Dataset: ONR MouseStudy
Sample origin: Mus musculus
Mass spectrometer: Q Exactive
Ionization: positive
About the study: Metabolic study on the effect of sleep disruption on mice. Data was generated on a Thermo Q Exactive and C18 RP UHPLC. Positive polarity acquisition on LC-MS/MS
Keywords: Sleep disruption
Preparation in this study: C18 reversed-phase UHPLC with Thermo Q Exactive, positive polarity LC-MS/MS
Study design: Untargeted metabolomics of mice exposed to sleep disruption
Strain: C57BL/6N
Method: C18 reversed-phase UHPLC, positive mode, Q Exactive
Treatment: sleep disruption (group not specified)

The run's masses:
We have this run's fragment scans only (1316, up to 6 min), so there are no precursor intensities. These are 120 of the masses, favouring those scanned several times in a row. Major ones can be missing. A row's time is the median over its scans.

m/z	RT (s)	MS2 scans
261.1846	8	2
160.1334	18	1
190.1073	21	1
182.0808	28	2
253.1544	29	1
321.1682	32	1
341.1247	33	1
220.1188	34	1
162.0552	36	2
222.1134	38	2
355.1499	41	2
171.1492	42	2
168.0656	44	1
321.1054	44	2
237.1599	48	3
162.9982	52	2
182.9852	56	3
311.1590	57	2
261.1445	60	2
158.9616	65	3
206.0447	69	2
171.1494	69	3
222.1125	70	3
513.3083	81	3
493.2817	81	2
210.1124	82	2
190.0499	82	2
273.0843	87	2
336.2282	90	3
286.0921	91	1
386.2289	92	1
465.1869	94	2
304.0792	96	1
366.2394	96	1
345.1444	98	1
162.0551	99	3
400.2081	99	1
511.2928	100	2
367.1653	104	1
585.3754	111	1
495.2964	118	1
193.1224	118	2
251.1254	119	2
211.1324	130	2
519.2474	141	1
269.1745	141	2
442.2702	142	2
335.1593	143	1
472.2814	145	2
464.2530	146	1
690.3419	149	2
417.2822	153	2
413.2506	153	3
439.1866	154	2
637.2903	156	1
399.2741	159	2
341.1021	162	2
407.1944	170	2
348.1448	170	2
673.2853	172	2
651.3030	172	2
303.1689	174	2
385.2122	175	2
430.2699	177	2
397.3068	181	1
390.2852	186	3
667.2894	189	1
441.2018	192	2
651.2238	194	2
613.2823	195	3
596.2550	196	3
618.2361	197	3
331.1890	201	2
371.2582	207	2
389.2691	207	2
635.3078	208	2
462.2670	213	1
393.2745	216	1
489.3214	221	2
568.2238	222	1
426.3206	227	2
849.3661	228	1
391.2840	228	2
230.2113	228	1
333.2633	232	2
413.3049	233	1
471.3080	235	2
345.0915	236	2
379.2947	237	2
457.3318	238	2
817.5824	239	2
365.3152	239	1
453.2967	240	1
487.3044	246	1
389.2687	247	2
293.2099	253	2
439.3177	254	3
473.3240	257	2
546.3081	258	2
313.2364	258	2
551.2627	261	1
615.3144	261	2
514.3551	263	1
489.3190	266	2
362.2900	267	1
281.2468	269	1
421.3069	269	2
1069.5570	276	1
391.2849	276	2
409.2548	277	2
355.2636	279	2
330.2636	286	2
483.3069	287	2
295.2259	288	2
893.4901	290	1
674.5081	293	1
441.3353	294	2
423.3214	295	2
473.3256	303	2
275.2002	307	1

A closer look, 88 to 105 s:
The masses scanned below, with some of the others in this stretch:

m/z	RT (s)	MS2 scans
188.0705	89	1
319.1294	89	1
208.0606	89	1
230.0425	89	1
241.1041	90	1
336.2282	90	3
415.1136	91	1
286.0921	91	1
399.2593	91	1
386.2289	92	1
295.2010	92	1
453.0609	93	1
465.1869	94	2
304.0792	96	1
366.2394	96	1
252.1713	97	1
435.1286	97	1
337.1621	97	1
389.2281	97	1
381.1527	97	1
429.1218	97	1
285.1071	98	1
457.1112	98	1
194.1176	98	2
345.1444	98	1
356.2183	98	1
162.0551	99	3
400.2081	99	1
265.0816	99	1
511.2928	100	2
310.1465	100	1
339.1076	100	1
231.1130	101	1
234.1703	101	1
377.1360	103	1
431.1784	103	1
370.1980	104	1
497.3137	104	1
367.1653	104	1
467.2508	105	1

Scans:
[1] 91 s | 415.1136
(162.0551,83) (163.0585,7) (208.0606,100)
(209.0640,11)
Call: The ion is C20H19N2O8+. Estimated probability 0.98.
Assigned peaks: 208.0606 C10H10NO4+; 162.0551 C9H8NO2+

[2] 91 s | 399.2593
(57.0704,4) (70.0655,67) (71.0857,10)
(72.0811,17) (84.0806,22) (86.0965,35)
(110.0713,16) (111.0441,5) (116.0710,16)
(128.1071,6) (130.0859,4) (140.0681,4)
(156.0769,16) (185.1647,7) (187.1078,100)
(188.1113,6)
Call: Likely formula C19H34N4O5 ([M+H]+, ion C19H35N4O5+). Estimated probability 0.95. Likely class: Polypeptides.
Candidates for C19H34N4O5 [M+H]+, with the chance of each: CC(C)CC(N)C(=O)NC(C(=O)N1CCCC1C(=O)NC(C)C(=O)O)C(C)C (in silico) 0.06; CCC(C)C(N)C(=O)NC(C(=O)N1CCCC1C(=O)NC(C)C(=O)O)C(C)C (in silico) 0.04; CCC(C)C(NC(=O)C(N)C(C)C)C(=O)N1CCCC1C(=O)NC(C)C(=O)O (in silico) 0.04; not listed 0.86
Assigned peaks: 187.1078 C8H15N2O3+; 185.1647 C10H21N2O+; 156.0769 C6H10N3O2+; 130.0859 C6H12NO2+; 128.1071 C7H14NO+; 116.0710 C5H10NO2+; 111.0441 C6H7O2+; 110.0713 C5H8N3+; 86.0965 C5H12N+; 84.0806 C5H10N+; 72.0811 C4H10N+; 71.0857 C5H11+; 70.0655 C4H8N+; 57.0704 C4H9+

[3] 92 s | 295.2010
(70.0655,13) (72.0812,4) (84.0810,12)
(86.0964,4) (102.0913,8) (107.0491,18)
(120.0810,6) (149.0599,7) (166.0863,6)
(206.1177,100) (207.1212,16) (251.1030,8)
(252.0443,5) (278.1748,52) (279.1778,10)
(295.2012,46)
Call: The ion is C16H27N2O3+. Estimated probability 0.99.
Assigned peaks: 295.2012 precursor; 278.1748 C16H24NO3+; 206.1177 C12H16NO2+; 166.0863 C9H12NO2+; 149.0599 C9H9O2+; 120.0810 C8H10N+; 107.0491 C7H7O+; 102.0913 C5H12NO+; 86.0964 C5H12N+; 84.0810 C5H10N+; 72.0812 C4H10N+; 70.0655 C4H8N+

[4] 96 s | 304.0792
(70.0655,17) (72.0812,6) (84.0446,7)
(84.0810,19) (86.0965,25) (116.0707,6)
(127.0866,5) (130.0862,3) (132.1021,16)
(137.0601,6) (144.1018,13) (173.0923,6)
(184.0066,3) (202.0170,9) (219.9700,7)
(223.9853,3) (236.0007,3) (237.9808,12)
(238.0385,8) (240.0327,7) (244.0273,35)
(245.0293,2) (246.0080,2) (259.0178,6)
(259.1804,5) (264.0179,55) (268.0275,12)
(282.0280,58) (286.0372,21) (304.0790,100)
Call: By mass alone: 132.1021 C6H14NO2+, 116.0707 C5H10NO2+, 86.0965 C5H12N+, 84.0810 C5H10N+, 84.0446 C4H6NO+, 72.0812 C4H10N+, 70.0655 C4H8N+. Often a marker: 86.0965 (leucine or isoleucine immonium), 84.0810 (lysine or pipecolate immonium), 70.0655 (proline immonium); isomers are possible.

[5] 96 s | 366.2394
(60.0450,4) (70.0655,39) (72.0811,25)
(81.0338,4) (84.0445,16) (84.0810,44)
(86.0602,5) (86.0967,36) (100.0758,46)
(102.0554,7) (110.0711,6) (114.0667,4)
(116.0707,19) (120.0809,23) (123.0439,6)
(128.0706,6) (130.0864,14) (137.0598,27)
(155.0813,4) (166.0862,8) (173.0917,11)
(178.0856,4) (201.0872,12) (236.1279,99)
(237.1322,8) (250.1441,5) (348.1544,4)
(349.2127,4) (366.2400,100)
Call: Likely formula C19H31N3O4 ([M+H]+, ion C19H32N3O4+). Estimated probability 0.89.
Candidates for C19H31N3O4 [M+H]+, with the chance of each: COc1cc(CCC(=O)NCCCNCCCCNC(C)=O)ccc1O (in silico) 0.07; COc1cc(CCC(=O)NCCCCNCCCNC(C)=O)ccc1O (in silico) 0.06; not listed 0.87
Assigned peaks: 366.2400 precursor; 349.2127 C19H29N2O4+; 250.1441 C14H20NO3+; 236.1279 C13H18NO3+; 201.0872 C8H13N2O4+; 178.0856 C10H12NO2+; 173.0917 C7H13N2O3+; 166.0862 C9H12NO2+; 155.0813 C7H11N2O2+; 137.0598 C8H9O2+; 130.0864 C6H12NO2+; 128.0706 C6H10NO2+; 123.0439 C7H7O2+; 120.0809 C8H10N+; 116.0707 C5H10NO2+; 114.0667 C4H8N3O+; 110.0711 C5H8N3+; 102.0554 C4H8NO2+; 100.0758 C5H10NO+; 86.0967 C5H12N+; 86.0602 C4H8NO+; 84.0810 C5H10N+; 84.0445 C4H6NO+; 81.0338 C5H5O+; 72.0811 C4H10N+; 70.0655 C4H8N+; 60.0450 C2H6NO+

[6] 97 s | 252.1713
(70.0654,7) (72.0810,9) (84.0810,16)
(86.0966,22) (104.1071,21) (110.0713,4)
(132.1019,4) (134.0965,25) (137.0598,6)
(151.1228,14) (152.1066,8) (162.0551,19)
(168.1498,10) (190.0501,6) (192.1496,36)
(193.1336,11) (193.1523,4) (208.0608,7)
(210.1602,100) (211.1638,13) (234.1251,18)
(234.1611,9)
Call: Best ion formula, uncertain: C13H22N3O2+. A better scan would help confirm this. Estimated probability 0.72.
Assigned peaks: 234.1611 C13H20N3O+; 210.1602 C11H20N3O+; 193.1336 C11H17N2O+; 192.1496 C11H18N3+; 168.1498 C9H18N3+; 152.1066 C9H14NO+; 151.1228 C9H15N2+; 137.0598 C8H9O2+; 134.0965 C9H12N+; 132.1019 C6H14NO2+; 110.0713 C5H8N3+; 104.1071 C5H14NO+; 86.0966 C5H12N+; 84.0810 C5H10N+; 72.0810 C4H10N+; 70.0654 C4H8N+

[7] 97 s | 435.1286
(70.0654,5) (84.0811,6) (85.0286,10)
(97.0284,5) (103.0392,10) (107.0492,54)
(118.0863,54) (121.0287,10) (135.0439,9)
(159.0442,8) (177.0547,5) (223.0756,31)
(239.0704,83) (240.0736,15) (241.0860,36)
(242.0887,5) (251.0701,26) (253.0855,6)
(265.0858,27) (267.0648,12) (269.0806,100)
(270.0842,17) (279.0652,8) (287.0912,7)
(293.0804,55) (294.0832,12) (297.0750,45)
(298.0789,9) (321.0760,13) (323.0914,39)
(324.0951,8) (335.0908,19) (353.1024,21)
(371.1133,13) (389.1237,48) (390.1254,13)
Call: Likely formula C21H22O10 ([M+H]+, ion C21H23O10+). Estimated probability 0.96.
Candidates for C21H22O10 [M+H]+, with the chance of each: O=C1c2ccc(O)c(C3OC(CO)C(O)C(O)C3O)c2OC1(O)Cc1ccc(O)cc1 0.24; not listed 0.76
Assigned peaks: 389.1237 C20H21O8+; 371.1133 C20H19O7+; 353.1024 C20H17O6+; 335.0908 C20H15O5+; 323.0914 C19H15O5+; 321.0760 C19H13O5+; 297.0750 C17H13O5+; 293.0804 C18H13O4+; 287.0912 C16H15O5+; 269.0806 C16H13O4+; 267.0648 C16H11O4+; 265.0858 C17H13O3+; 253.0855 C16H13O3+; 251.0701 C16H11O3+; 241.0860 C15H13O3+; 239.0704 C15H11O3+; 223.0756 C15H11O2+; 177.0547 C10H9O3+; 159.0442 C10H7O2+; 135.0439 C8H7O2+; 121.0287 C7H5O2+; 107.0492 C7H7O+; 103.0392 C4H7O3+; 97.0284 C5H5O2+; 85.0286 C4H5O2+

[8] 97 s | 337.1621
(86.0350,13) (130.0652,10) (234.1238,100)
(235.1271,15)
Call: Best ion formula, uncertain: C14H21N6O4+. This ion alone may not settle the call. Estimated probability 0.68.
Assigned peaks: 234.1238 C12H16N3O2+; 130.0652 C9H8N+

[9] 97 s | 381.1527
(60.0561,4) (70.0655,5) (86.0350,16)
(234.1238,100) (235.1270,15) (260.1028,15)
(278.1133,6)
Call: Unassigned.

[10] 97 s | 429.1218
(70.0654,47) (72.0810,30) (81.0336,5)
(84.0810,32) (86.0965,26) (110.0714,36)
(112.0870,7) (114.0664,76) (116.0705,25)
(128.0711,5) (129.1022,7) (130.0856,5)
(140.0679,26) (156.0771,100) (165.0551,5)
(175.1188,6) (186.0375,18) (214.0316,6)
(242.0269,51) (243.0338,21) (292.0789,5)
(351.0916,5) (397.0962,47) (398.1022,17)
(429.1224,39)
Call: Mass differences fit CH4O to 397.0962. By mass alone: 128.0711 C6H10NO2+, 116.0705 C5H10NO2+, 86.0965 C5H12N+, 84.0810 C5H10N+, 81.0336 C5H5O+, 72.0810 C4H10N+, 70.0654 C4H8N+. Often a marker: 86.0965 (leucine or isoleucine immonium), 84.0810 (lysine or pipecolate immonium), 70.0654 (proline immonium); isomers are possible. Formula candidates: C20H21N4O5S+ 0.16.

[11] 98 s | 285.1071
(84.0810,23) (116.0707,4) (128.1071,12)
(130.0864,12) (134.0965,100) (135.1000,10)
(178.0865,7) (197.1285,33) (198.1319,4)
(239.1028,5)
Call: Formula candidates: C12H17N2O6+ 0.81. If right, neutral C12H16N2O6, [M+H]+. Under C12H17N2O6+: fragments: 239.1028 C11H15N2O4+, 197.1285 C10H17N2O2+, 178.0865 C10H12NO2+, 134.0965 C9H12N+, 130.0864 C6H12NO2+, 128.1071 C7H14NO+, 116.0707 C5H10NO2+, 84.0810 C5H10N+.

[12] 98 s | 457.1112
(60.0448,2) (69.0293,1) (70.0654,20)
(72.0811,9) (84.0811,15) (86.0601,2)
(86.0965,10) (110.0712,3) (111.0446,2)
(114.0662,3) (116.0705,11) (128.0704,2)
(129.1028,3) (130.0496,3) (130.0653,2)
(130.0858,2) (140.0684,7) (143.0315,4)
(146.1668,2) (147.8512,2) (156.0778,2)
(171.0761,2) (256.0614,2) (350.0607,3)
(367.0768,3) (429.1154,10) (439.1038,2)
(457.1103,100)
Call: Comes out with scan 7, and together they fit one molecule, C21H22O10, as [M+H]+ there and [M+Na]+ here. Going by this scan only: Mass differences fit CO to 429.1154. By mass alone: 171.0761 C7H11N2O3+, 130.0653 C9H8N+, 130.0496 C5H8NO3+, 129.1028 C6H13N2O+, 116.0705 C5H10NO2+, 111.0446 C6H7O2+, 110.0712 C5H8N3+, 86.0965 C5H12N+, 86.0601 C4H8NO+, 84.0811 C5H10N+, 72.0811 C4H10N+, 70.0654 C4H8N+, 60.0448 C2H6NO+. Often a marker: 110.0712 (histidine immonium), 86.0965 (leucine or isoleucine immonium), 84.0811 (lysine or pipecolate immonium); isomers are possible. Formula candidates: C22H16F3N4O4+ 0.08.

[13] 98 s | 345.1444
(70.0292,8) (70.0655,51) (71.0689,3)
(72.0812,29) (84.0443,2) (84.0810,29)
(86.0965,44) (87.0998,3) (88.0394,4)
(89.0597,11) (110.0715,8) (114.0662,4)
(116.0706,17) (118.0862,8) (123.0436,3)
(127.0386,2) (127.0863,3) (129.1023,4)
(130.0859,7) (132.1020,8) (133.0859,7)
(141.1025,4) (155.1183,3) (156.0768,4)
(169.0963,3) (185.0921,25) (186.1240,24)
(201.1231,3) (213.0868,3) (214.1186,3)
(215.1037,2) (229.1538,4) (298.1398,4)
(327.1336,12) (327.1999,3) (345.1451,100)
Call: Mass differences fit H2O to 327.1336. By mass alone: 155.1183 C8H15N2O+, 141.1025 C7H13N2O+, 129.1023 C6H13N2O+, 118.0862 C5H12NO2+, 116.0706 C5H10NO2+, 89.0597 C4H9O2+, 88.0394 C3H6NO2+, 86.0965 C5H12N+, 84.0810 C5H10N+, 72.0812 C4H10N+, 70.0655 C4H8N+, 70.0292 C3H4NO+. Often a marker: 89.0597 (polyethylene glycol unit), 86.0965 (leucine or isoleucine immonium), 84.0810 (lysine or pipecolate immonium); isomers are possible.

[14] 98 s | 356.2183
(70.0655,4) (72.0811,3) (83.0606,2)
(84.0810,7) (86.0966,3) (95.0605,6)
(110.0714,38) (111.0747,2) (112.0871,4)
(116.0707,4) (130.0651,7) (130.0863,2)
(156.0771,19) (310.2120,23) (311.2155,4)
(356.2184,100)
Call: Likely formula C17H29N3O5 ([M+H]+, ion C17H30N3O5+). Estimated probability 0.84. Likely class: Carboxylic acids and derivatives.
Assigned peaks: 356.2184 precursor; 310.2120 C16H28N3O3+; 156.0771 C6H10N3O2+; 130.0863 C6H12NO2+; 130.0651 C9H8N+; 116.0707 C5H10NO2+; 112.0871 C5H10N3+; 110.0714 C5H8N3+; 95.0605 C5H7N2+; 86.0966 C5H12N+; 84.0810 C5H10N+; 83.0606 C4H7N2+; 72.0811 C4H10N+; 70.0655 C4H8N+

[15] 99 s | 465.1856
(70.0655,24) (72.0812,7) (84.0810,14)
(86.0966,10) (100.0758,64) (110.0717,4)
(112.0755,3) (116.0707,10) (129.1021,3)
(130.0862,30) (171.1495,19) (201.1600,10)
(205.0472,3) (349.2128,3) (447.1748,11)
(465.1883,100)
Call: Mass differences fit H2O to 447.1748. Formula candidates: C22H29N2O9+ 0.84. If right, neutral C22H28N2O9, [M+H]+. Under C22H29N2O9+: assigned product ions: 447.1748 C22H27N2O8+, 349.2128 C19H29N2O4+, 201.1600 C10H21N2O2+, 171.1495 C9H19N2O+, 130.0862 C6H12NO2+, 129.1021 C6H13N2O+, 116.0707 C5H10NO2+, 112.0755 C6H10NO+, 100.0758 C5H10NO+, 86.0966 C5H12N+, 84.0810 C5H10N+, 72.0812 C4H10N+, 70.0655 C4H8N+.

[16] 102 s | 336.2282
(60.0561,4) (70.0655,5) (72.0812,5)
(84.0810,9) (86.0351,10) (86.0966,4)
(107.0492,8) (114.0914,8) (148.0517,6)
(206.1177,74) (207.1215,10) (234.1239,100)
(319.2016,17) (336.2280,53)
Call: Likely formula C18H29N3O3 ([M+H]+, ion C18H30N3O3+). Estimated probability 0.93. Likely class: Phenols.
Candidates for C18H29N3O3 [M+H]+, with the chance of each: CC(=O)NCCCCNCCCNC(=O)CCc1ccc(O)cc1 (in silico) 0.20; not listed 0.80
Assigned peaks: 336.2280 precursor; 319.2016 C18H27N2O3+; 234.1239 C12H16N3O2+; 206.1177 C12H16NO2+; 114.0914 C6H12NO+; 107.0492 C7H7O+; 86.0966 C5H12N+; 84.0810 C5H10N+; 72.0812 C4H10N+; 70.0655 C4H8N+

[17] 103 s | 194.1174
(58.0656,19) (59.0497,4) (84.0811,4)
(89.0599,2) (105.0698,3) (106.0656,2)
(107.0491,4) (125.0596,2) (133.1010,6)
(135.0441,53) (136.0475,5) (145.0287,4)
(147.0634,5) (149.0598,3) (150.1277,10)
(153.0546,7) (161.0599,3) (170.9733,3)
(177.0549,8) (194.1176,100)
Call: Likely formula C11H15NO2 ([M+H]+, ion C11H16NO2+). Estimated probability 0.79.
Assigned peaks: 194.1176 precursor; 150.1277 C10H16N+; 149.0598 C9H9O2+; 135.0441 C8H7O2+; 133.1010 C10H13+; 125.0596 C7H9O2+; 107.0491 C7H7O+; 106.0656 C7H8N+; 105.0698 C8H9+; 84.0811 C5H10N+; 59.0497 C3H7O+; 58.0656 C3H8N+

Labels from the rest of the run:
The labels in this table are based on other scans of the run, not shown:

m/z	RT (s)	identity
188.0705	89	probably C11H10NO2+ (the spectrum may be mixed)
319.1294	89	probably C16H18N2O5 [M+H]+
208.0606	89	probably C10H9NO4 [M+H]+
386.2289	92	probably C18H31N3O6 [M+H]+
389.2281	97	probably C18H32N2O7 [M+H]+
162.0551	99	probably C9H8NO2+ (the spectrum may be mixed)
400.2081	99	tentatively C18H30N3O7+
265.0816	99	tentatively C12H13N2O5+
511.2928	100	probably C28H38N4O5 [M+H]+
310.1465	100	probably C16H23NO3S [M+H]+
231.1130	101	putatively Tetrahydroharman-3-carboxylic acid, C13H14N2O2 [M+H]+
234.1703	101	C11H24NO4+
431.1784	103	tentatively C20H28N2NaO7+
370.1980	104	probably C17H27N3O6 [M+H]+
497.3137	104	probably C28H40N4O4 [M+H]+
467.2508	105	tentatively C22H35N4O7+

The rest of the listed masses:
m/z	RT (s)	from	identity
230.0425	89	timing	probably [M+Na]+ of the molecule that gives 208.0606 (C10H9NO4)
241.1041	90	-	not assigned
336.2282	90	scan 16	probably C18H29N3O3 [M+H]+
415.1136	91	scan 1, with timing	probably [2M+H]+ of the molecule that gives 208.0606 (C10H9NO4)
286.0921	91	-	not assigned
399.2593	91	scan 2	probably C19H34N4O5 [M+H]+
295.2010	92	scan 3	C16H27N2O3+
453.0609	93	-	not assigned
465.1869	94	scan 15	not assigned
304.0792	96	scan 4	not assigned
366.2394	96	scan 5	probably C19H31N3O4 [M+H]+
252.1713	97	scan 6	tentatively C13H22N3O2+
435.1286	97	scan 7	probably C21H22O10 [M+H]+
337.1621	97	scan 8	tentatively C14H21N6O4+
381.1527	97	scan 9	not assigned
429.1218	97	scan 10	not assigned
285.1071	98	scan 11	not assigned
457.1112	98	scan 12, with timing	probably [M+Na]+ of the molecule that gives 435.1286 (C21H22O10)
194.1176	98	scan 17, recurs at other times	probably C11H15NO2 [M+H]+ (perhaps background, or a peak's tail)
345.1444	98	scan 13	not assigned
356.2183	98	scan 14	probably C17H29N3O5 [M+H]+
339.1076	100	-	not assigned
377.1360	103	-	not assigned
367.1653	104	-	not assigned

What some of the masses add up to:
- At 89 s, 3 masses probably come from one molecule, C10H9NO4: 208.0606 [M+H]+, 230.0425 [M+Na]+ and 415.1136 [2M+H]+.
- At 97 s, 2 masses probably come from one molecule, C21H22O10: 435.1286 [M+H]+ and 457.1112 [M+Na]+.